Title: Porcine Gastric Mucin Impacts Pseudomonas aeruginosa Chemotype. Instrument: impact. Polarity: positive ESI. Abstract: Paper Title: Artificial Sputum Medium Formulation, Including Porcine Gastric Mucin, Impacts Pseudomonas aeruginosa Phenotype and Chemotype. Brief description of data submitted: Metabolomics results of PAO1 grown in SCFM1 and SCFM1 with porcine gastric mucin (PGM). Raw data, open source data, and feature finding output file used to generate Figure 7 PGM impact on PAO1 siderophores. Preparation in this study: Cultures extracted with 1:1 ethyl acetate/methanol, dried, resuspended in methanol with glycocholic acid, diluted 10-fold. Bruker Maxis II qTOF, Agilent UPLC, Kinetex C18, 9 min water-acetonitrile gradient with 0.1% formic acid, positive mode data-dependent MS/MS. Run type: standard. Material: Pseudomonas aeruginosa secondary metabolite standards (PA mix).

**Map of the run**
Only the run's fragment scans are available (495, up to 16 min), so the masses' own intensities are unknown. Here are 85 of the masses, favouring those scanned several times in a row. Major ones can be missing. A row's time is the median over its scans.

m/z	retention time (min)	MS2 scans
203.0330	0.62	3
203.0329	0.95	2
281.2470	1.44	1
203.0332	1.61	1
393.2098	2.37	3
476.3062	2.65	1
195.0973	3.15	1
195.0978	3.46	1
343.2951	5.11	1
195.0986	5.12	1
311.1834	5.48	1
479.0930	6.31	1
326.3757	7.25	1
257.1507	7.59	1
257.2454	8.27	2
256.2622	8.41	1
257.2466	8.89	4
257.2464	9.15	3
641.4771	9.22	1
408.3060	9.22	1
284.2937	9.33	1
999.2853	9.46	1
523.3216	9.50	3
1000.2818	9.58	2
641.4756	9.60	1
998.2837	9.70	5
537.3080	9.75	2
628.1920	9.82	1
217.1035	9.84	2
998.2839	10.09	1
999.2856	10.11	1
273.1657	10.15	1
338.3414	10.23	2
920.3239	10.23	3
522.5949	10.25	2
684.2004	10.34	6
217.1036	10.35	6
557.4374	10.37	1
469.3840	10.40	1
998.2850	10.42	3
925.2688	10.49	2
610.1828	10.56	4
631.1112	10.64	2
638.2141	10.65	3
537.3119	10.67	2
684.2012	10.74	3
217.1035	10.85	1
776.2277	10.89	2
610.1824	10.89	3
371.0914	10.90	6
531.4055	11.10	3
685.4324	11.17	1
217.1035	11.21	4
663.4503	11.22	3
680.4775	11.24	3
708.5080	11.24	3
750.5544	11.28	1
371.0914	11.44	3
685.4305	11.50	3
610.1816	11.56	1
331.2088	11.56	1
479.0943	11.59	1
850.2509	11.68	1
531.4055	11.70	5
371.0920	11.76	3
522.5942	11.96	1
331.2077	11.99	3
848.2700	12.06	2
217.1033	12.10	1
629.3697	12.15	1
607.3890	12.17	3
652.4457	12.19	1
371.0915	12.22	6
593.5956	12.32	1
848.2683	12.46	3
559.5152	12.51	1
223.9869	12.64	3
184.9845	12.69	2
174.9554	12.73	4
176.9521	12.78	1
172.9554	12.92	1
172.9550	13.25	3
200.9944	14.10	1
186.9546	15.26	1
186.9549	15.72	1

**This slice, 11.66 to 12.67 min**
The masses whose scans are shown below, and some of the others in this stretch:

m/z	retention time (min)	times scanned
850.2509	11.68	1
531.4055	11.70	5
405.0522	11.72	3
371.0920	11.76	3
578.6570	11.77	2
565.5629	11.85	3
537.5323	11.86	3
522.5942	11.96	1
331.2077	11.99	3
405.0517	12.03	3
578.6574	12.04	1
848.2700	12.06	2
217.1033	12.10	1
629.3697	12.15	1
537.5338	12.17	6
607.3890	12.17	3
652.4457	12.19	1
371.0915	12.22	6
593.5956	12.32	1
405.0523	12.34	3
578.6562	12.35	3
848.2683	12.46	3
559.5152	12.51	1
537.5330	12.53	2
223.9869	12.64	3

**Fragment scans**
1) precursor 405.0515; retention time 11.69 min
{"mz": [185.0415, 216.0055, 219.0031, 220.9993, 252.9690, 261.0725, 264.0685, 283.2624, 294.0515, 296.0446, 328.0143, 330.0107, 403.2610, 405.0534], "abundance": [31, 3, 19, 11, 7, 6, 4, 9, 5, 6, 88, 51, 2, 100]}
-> Ion C24H18ClS2+, likely [M]+ of C24H18ClS2; structure open. (p = 0.87).
Peaks: 185.0415: C12H9S+; 219.0031: C12H8ClS+; 261.0725: C18H13S+; 328.0143: C18H13ClS2+•; 405.0534: C24H18ClS2+ (precursor)
Ranked candidates for C24H18ClS2 [M]+: 0.18 Clc1ccc(Sc2ccc([S+](c3ccccc3)c3ccccc3)cc2)cc1 (in silico); 0.08 (4-chlorophenyl)-phenyl-(4-phenylsulfanylphenyl)sulfanium, Clc1ccc([S+](c2ccccc2)c2ccc(Sc3ccccc3)cc2)cc1; 0.74 something else

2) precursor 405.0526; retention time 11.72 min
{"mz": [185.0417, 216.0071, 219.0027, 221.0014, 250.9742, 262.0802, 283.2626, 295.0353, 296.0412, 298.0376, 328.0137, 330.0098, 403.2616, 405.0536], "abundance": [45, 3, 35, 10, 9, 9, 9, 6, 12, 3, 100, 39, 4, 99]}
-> Ion C24H18ClS2+, likely [M]+ of C24H18ClS2; structure open. (p = 0.88).
Peaks: 185.0417: C12H9S+; 219.0027: C12H8ClS+; 250.9742: C12H8ClS2+; 296.0412: C18H13ClS+•; 328.0137: C18H13ClS2+•; 405.0536: C24H18ClS2+ (precursor)
Ranked candidates for C24H18ClS2 [M]+: 0.18 Clc1ccc(Sc2ccc([S+](c3ccccc3)c3ccccc3)cc2)cc1 (in silico); 0.08 (4-chlorophenyl)-phenyl-(4-phenylsulfanylphenyl)sulfanium, Clc1ccc([S+](c2ccccc2)c2ccc(Sc3ccccc3)cc2)cc1; 0.74 something else

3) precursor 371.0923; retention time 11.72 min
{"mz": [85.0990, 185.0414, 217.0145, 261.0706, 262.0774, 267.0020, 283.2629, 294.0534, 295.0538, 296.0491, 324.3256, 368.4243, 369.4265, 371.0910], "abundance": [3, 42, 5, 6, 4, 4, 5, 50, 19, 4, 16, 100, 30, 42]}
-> Tentative composition C24H19S2+. Some main peaks are unassigned, so the spectrum may be mixed.

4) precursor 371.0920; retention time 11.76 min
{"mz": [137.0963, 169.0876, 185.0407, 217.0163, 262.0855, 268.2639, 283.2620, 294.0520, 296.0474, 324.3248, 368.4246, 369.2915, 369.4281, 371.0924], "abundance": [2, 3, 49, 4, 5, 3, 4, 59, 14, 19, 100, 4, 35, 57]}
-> Tentative composition C24H19S2+. Some main peaks are unassigned, so the spectrum may be mixed.

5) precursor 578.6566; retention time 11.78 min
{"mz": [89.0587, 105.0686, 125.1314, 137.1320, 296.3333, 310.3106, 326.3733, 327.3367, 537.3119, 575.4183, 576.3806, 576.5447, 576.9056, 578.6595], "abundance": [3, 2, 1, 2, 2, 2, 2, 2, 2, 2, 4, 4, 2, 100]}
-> By mass alone: 137.1320 C10H17+, 125.1314 C9H17+, 89.0587 C4H9O2+. Possible markers: 89.0587 (polyethylene glycol unit).

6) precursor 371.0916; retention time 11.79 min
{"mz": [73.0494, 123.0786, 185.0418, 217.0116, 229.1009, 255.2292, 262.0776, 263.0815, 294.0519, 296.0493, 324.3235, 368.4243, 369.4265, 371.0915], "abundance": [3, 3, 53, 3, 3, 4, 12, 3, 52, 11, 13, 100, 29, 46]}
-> Tentative composition C24H19S2+.

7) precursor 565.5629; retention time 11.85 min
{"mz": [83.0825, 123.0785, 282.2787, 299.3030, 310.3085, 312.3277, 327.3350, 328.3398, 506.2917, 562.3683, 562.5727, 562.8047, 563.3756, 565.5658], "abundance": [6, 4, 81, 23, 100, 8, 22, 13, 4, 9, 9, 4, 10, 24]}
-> Tentatively N-[2-(hexadecanoylamino)ethyl]octadecanamide, CCCCCCCCCCCCCCCCCC(=O)NCCNC(=O)CCCCCCCCCCCCCCC or a related isomer (C36H72N2O2, [M+H]+). (p = 0.66).
Peaks: 282.2787: C18H36NO+; 299.3030: C18H39N2O+; 310.3085: C20H40NO+; 327.3350: C20H43N2O+; 565.5658: C36H73N2O2+ (precursor)

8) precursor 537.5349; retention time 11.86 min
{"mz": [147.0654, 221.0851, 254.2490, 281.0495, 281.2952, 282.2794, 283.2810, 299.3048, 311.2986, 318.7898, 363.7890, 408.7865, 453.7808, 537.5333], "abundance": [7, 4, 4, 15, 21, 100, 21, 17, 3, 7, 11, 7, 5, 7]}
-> Tentatively N-[2-(hexadecanoylamino)ethyl]hexadecanamide, CCCCCCCCCCCCCCCC(=O)NCCNC(=O)CCCCCCCCCCCCCCC or a related isomer (C34H68N2O2, [M+H]+). (p = 0.51). Class: Fatty Acyls.
Peaks: 281.2952: C18H37N2+; 282.2794: C18H36NO+; 299.3048: C18H39N2O+; 537.5333: C34H69N2O2+ (precursor)
Ranked candidates for C34H68N2O2 [M+H]+: 0.49 N-[2-(hexadecanoylamino)ethyl]hexadecanamide, CCCCCCCCCCCCCCCC(=O)NCCNC(=O)CCCCCCCCCCCCCCC; 0.51 something else

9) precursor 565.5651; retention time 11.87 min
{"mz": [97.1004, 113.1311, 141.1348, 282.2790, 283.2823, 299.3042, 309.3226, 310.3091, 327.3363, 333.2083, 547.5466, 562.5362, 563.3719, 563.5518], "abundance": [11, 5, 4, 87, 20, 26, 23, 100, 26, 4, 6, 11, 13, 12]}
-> Tentatively N-[2-(hexadecanoylamino)ethyl]octadecanamide, CCCCCCCCCCCCCCCCCC(=O)NCCNC(=O)CCCCCCCCCCCCCCC or a related isomer (C36H72N2O2, [M+H]+). (p = 0.70).
Peaks: 97.1004: C7H13+; 113.1311: C8H17+; 282.2790: C18H36NO+; 299.3042: C18H39N2O+; 310.3091: C20H40NO+; 327.3363: C20H43N2O+

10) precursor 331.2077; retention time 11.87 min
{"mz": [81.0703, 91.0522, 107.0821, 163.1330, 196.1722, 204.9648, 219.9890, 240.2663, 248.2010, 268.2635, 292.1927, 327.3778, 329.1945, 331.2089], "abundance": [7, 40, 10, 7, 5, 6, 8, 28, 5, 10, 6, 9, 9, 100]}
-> Tentative composition C13H27N6O4+. The call may need more than this one scan.

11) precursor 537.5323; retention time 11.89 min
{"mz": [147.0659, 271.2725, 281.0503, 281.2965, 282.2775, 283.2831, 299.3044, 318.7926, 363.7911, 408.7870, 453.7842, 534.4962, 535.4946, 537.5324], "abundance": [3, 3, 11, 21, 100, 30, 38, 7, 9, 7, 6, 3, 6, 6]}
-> Tentatively N-[2-(hexadecanoylamino)ethyl]hexadecanamide, CCCCCCCCCCCCCCCC(=O)NCCNC(=O)CCCCCCCCCCCCCCC or a related isomer (C34H68N2O2, [M+H]+). A better scan would help confirm this. (p = 0.59).
Peaks: 282.2775: C18H36NO+; 299.3044: C18H39N2O+; 537.5324: C34H69N2O2+ (precursor)

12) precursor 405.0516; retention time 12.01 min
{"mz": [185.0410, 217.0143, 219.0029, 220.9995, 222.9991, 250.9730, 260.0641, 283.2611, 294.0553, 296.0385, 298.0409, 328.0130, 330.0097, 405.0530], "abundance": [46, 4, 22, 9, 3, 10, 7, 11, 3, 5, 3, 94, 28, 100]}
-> Ion C24H18ClS2+, likely [M]+ of C24H18ClS2; structure open. (p = 0.87).
Peaks: 185.0410: C12H9S+; 219.0029: C12H8ClS+; 250.9730: C12H8ClS2+; 328.0130: C18H13ClS2+•; 405.0530: C24H18ClS2+ (precursor)
Ranked candidates for C24H18ClS2 [M]+: 0.18 Clc1ccc(Sc2ccc([S+](c3ccccc3)c3ccccc3)cc2)cc1 (in silico); 0.08 (4-chlorophenyl)-phenyl-(4-phenylsulfanylphenyl)sulfanium, Clc1ccc([S+](c2ccccc2)c2ccc(Sc3ccccc3)cc2)cc1; 0.74 something else

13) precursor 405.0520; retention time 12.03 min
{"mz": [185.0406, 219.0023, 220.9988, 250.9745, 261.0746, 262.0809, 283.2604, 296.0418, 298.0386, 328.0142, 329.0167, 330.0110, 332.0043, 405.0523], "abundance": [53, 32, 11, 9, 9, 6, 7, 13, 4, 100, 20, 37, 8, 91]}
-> Ion C24H18ClS2+, likely [M]+ of C24H18ClS2; structure open. (p = 0.88).
Peaks: 185.0406: C12H9S+; 219.0023: C12H8ClS+; 250.9745: C12H8ClS2+; 296.0418: C18H13ClS+•; 328.0142: C18H13ClS2+•; 405.0523: C24H18ClS2+ (precursor)
Ranked candidates for C24H18ClS2 [M]+: 0.18 Clc1ccc(Sc2ccc([S+](c3ccccc3)c3ccccc3)cc2)cc1 (in silico); 0.08 (4-chlorophenyl)-phenyl-(4-phenylsulfanylphenyl)sulfanium, Clc1ccc([S+](c2ccccc2)c2ccc(Sc3ccccc3)cc2)cc1; 0.74 something else

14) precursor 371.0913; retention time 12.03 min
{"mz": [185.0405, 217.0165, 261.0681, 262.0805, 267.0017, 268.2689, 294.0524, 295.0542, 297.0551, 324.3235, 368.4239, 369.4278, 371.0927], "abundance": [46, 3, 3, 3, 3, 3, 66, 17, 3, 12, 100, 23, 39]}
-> Tentative composition C24H19S2+. Some main peaks are unassigned, so the spectrum may be mixed.

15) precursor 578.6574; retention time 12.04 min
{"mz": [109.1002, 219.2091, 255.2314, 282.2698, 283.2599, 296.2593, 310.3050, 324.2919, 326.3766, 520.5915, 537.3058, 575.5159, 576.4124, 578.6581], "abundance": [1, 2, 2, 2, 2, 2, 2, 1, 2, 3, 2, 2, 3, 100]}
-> Tentative composition C40H84N+.

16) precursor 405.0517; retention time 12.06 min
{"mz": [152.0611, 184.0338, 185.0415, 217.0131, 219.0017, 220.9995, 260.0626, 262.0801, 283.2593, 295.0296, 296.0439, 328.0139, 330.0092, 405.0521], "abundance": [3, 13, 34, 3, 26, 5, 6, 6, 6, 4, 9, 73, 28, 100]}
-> Ion C24H18ClS2+, likely [M]+ of C24H18ClS2; structure open. (p = 0.86).
Peaks: 184.0338: C12H8S+•; 185.0415: C12H9S+; 217.0131: C12H9S2+; 219.0017: C12H8ClS+; 328.0139: C18H13ClS2+•; 405.0521: C24H18ClS2+ (precursor)
Ranked candidates for C24H18ClS2 [M]+: 0.18 Clc1ccc(Sc2ccc([S+](c3ccccc3)c3ccccc3)cc2)cc1 (in silico); 0.08 (4-chlorophenyl)-phenyl-(4-phenylsulfanylphenyl)sulfanium, Clc1ccc([S+](c2ccccc2)c2ccc(Sc3ccccc3)cc2)cc1; 0.74 something else

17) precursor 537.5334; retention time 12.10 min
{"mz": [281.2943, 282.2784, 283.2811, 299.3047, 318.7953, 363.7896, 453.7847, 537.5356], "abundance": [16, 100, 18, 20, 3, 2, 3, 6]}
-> Tentatively N-[2-(hexadecanoylamino)ethyl]hexadecanamide, CCCCCCCCCCCCCCCC(=O)NCCNC(=O)CCCCCCCCCCCCCCC or a related isomer (C34H68N2O2, [M+H]+). (p = 0.68). Class: Fatty Acyls.
Peaks: 281.2943: C18H37N2+; 282.2784: C18H36NO+; 299.3047: C18H39N2O+; 537.5356: C34H69N2O2+ (precursor)

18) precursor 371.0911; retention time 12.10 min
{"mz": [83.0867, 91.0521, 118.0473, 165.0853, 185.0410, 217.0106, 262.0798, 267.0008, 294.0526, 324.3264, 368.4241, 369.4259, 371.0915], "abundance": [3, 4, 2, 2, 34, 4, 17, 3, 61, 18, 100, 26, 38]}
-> Tentative composition C24H19S2+.

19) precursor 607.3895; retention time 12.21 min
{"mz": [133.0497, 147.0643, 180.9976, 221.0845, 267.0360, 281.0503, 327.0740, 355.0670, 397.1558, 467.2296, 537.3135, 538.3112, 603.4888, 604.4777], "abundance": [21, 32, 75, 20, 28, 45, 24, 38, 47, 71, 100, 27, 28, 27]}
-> Unassigned.

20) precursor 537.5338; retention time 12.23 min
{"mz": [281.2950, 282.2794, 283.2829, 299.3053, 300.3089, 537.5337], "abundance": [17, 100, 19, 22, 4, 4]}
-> Tentatively N-[2-(hexadecanoylamino)ethyl]hexadecanamide, CCCCCCCCCCCCCCCC(=O)NCCNC(=O)CCCCCCCCCCCCCCC or a related isomer (C34H68N2O2, [M+H]+). (p = 0.68). Class: Fatty Acyls.
Peaks: 281.2950: C18H37N2+; 282.2794: C18H36NO+; 299.3053: C18H39N2O+; 537.5337: C34H69N2O2+ (precursor)

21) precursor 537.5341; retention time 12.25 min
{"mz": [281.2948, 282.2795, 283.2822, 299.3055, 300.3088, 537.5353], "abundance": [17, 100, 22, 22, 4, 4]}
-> Tentatively N-[2-(hexadecanoylamino)ethyl]hexadecanamide, CCCCCCCCCCCCCCCC(=O)NCCNC(=O)CCCCCCCCCCCCCCC or a related isomer (C34H68N2O2, [M+H]+). (p = 0.68).
Peaks: 281.2948: C18H37N2+; 282.2795: C18H36NO+; 299.3055: C18H39N2O+; 537.5353: C34H69N2O2+ (precursor)

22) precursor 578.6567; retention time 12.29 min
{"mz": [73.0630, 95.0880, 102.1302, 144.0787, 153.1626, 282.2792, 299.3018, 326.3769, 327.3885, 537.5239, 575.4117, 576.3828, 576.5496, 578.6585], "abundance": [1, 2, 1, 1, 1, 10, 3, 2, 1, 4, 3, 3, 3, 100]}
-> By mass alone: 153.1626 C11H21+.

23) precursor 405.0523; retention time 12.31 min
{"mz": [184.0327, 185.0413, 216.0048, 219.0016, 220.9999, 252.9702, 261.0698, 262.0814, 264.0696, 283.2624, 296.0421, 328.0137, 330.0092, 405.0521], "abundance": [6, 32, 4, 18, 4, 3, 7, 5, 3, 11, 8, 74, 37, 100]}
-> Ion C24H18ClS2+, likely [M]+ of C24H18ClS2; structure open. (p = 0.87).
Peaks: 185.0413: C12H9S+; 219.0016: C12H8ClS+; 296.0421: C18H13ClS+•; 328.0137: C18H13ClS2+•; 405.0521: C24H18ClS2+ (precursor)
Ranked candidates for C24H18ClS2 [M]+: 0.18 Clc1ccc(Sc2ccc([S+](c3ccccc3)c3ccccc3)cc2)cc1 (in silico); 0.08 (4-chlorophenyl)-phenyl-(4-phenylsulfanylphenyl)sulfanium, Clc1ccc([S+](c2ccccc2)c2ccc(Sc3ccccc3)cc2)cc1; 0.74 something else

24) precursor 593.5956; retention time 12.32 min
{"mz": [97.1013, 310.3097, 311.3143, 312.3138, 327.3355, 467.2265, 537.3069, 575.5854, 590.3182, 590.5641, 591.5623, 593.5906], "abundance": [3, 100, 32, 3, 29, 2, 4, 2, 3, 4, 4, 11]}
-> [M+H]+ of C38H76N2O2; probably CCCCCCCCCCCCCCCCCC(=O)NCCNC(=O)CCCCCCCCCCCCCCCCC or a near isomer. (p = 0.72). Class: Fatty Acyls.
Peaks: 310.3097: C20H40NO+; 327.3355: C20H43N2O+; 593.5906: C38H77N2O2+ (precursor)

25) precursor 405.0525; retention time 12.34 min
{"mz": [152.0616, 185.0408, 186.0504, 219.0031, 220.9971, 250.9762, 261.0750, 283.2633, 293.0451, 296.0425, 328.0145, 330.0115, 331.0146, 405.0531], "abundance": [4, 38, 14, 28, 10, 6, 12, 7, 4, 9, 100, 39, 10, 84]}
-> Ion C24H18ClS2+, likely [M]+ of C24H18ClS2; structure open. (p = 0.87).
Peaks: 185.0408: C12H9S+; 219.0031: C12H8ClS+; 328.0145: C18H13ClS2+•; 405.0531: C24H18ClS2+ (precursor)
Ranked candidates for C24H18ClS2 [M]+: 0.18 Clc1ccc(Sc2ccc([S+](c3ccccc3)c3ccccc3)cc2)cc1 (in silico); 0.08 (4-chlorophenyl)-phenyl-(4-phenylsulfanylphenyl)sulfanium, Clc1ccc([S+](c2ccccc2)c2ccc(Sc3ccccc3)cc2)cc1; 0.74 something else

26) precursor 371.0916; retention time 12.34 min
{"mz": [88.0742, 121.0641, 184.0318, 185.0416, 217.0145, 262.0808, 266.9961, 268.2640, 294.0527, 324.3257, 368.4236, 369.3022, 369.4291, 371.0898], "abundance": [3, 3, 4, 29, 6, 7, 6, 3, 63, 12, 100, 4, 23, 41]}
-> Tentative composition C24H19S2+. Some main peaks are unassigned, so the spectrum may be mixed.

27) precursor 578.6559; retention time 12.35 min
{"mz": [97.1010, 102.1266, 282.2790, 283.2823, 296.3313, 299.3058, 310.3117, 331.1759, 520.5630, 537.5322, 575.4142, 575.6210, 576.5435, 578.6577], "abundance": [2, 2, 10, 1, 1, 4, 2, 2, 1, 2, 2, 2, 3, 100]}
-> By mass alone: 102.1266 C6H16N+, 97.1010 C7H13+.

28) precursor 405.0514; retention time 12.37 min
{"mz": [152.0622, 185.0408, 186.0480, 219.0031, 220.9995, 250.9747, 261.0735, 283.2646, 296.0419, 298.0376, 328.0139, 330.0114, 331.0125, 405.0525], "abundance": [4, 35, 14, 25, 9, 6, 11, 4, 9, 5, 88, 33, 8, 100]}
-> Ion C24H18ClS2+, likely [M]+ of C24H18ClS2; structure open. (p = 0.87).
Peaks: 185.0408: C12H9S+; 186.0480: C12H10S+•; 219.0031: C12H8ClS+; 250.9747: C12H8ClS2+; 261.0735: C18H13S+; 296.0419: C18H13ClS+•; 328.0139: C18H13ClS2+•; 405.0525: C24H18ClS2+ (precursor)
Ranked candidates for C24H18ClS2 [M]+: 0.18 Clc1ccc(Sc2ccc([S+](c3ccccc3)c3ccccc3)cc2)cc1 (in silico); 0.08 (4-chlorophenyl)-phenyl-(4-phenylsulfanylphenyl)sulfanium, Clc1ccc([S+](c2ccccc2)c2ccc(Sc3ccccc3)cc2)cc1; 0.74 something else

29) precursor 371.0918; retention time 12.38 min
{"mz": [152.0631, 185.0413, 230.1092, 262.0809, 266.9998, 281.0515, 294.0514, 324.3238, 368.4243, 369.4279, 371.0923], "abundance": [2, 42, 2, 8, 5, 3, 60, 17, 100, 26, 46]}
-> Tentative composition C24H19S2+.

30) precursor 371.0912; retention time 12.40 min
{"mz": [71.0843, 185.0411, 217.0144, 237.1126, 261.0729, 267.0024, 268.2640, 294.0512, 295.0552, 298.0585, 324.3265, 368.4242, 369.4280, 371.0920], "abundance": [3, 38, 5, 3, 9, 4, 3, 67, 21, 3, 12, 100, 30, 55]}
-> Tentative composition C24H19S2+.

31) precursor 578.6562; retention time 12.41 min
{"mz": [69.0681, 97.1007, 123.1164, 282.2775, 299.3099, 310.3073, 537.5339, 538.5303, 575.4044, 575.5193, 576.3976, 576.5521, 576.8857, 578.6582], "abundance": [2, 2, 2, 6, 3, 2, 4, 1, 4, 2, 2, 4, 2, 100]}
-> By mass alone: 123.1164 C9H15+, 97.1007 C7H13+.

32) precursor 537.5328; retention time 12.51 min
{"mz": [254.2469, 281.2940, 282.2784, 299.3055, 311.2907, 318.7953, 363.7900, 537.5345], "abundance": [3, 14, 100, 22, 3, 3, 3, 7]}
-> [M+H]+ of C34H68N2O2; probably N-[2-(hexadecanoylamino)ethyl]hexadecanamide, CCCCCCCCCCCCCCCC(=O)NCCNC(=O)CCCCCCCCCCCCCCC or a near isomer. (p = 0.72). Class: Fatty Acyls.
Peaks: 281.2940: C18H37N2+; 282.2784: C18H36NO+; 299.3055: C18H39N2O+; 537.5345: C34H69N2O2+ (precursor)

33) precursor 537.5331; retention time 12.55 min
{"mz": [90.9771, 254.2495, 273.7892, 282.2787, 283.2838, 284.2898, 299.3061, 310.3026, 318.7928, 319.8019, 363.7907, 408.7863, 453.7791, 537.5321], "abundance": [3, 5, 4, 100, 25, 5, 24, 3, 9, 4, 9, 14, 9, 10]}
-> Tentatively N-[2-(hexadecanoylamino)ethyl]hexadecanamide, CCCCCCCCCCCCCCCC(=O)NCCNC(=O)CCCCCCCCCCCCCCC or a related isomer (C34H68N2O2, [M+H]+). (p = 0.51). Class: Fatty Acyls.
Peaks: 282.2787: C18H36NO+; 299.3061: C18H39N2O+; 537.5321: C34H69N2O2+ (precursor)
Ranked candidates for C34H68N2O2 [M+H]+: 0.32 N-[2-(hexadecanoylamino)ethyl]hexadecanamide, CCCCCCCCCCCCCCCC(=O)NCCNC(=O)CCCCCCCCCCCCCCC; 0.05 18-(hexadecanoylamino)octadecanamide, CCCCCCCCCCCCCCCC(=O)NCCCCCCCCCCCCCCCCCC(N)=O; 0.04 N-[1-(hexadecanoylamino)ethyl]hexadecanamide, CCCCCCCCCCCCCCCC(=O)NC(C)NC(=O)CCCCCCCCCCCCCCC; 0.03 2-pentyl-N-[2-(2-pentylundecanoylamino)ethyl]undecanamide, CCCCCCCCCC(CCCCC)C(=O)NCCNC(=O)C(CCCCC)CCCCCCCCC; 0.56 something else

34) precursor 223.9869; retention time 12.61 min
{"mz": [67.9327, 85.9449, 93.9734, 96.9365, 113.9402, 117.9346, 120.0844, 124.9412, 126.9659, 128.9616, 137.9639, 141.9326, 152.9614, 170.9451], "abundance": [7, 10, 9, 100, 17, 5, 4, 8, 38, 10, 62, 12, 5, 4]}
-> Reads as inorganic or metal-containing ion. (p = 0.80)

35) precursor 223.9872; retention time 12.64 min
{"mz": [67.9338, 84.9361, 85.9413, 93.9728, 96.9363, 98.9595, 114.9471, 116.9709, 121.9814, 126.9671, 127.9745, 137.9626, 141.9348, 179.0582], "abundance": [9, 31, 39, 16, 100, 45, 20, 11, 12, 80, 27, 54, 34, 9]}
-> Reads as inorganic or metal-containing ion. (p = 0.80)

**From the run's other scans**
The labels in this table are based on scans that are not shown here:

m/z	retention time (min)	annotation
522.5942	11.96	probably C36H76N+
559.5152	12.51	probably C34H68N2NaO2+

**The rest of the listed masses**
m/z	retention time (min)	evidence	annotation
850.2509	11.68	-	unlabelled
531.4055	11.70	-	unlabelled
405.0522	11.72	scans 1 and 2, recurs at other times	probably C24H18ClS2 [M]+ (perhaps background, or a peak's tail)
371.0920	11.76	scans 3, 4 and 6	tentatively C24H19S2+ (the spectrum may be mixed)
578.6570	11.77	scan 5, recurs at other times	unlabelled (perhaps background, or a peak's tail)
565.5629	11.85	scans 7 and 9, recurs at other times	tentatively N-[2-(hexadecanoylamino)ethyl]octadecanamide or an isomer, C36H72N2O2 [M+H]+, usually a lab contaminant (perhaps background, or a peak's tail)
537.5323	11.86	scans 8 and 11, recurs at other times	tentatively N-[2-(hexadecanoylamino)ethyl]hexadecanamide or an isomer, C34H68N2O2 [M+H]+, usually a lab contaminant (perhaps background, or a peak's tail)
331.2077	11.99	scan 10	tentatively C13H27N6O4+
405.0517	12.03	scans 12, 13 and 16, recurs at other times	probably C24H18ClS2 [M]+ (perhaps background, or a peak's tail)
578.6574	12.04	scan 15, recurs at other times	tentatively C40H84N+ (perhaps background, or a peak's tail)
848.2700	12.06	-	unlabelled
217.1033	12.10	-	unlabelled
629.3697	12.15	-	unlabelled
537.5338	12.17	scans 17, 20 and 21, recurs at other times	tentatively N-[2-(hexadecanoylamino)ethyl]hexadecanamide or an isomer, C34H68N2O2 [M+H]+, usually a lab contaminant (perhaps background, or a peak's tail)
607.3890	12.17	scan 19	unlabelled
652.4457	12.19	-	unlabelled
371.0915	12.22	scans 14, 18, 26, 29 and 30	tentatively C24H19S2+ (the spectrum may be mixed)
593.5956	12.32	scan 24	likely CCCCCCCCCCCCCCCCCC(=O)NCCNC(=O)CCCCCCCCCCCCCCCCC or an isomer, C38H76N2O2 [M+H]+, usually a lab contaminant
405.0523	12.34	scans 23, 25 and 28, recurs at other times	probably C24H18ClS2 [M]+ (perhaps background, or a peak's tail)
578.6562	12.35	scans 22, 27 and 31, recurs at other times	unlabelled (perhaps background, or a peak's tail)
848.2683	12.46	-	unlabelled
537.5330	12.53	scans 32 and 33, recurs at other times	likely N-[2-(hexadecanoylamino)ethyl]hexadecanamide or an isomer, C34H68N2O2 [M+H]+, usually a lab contaminant (perhaps background, or a peak's tail)
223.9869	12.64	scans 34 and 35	probably an inorganic or metal-containing ion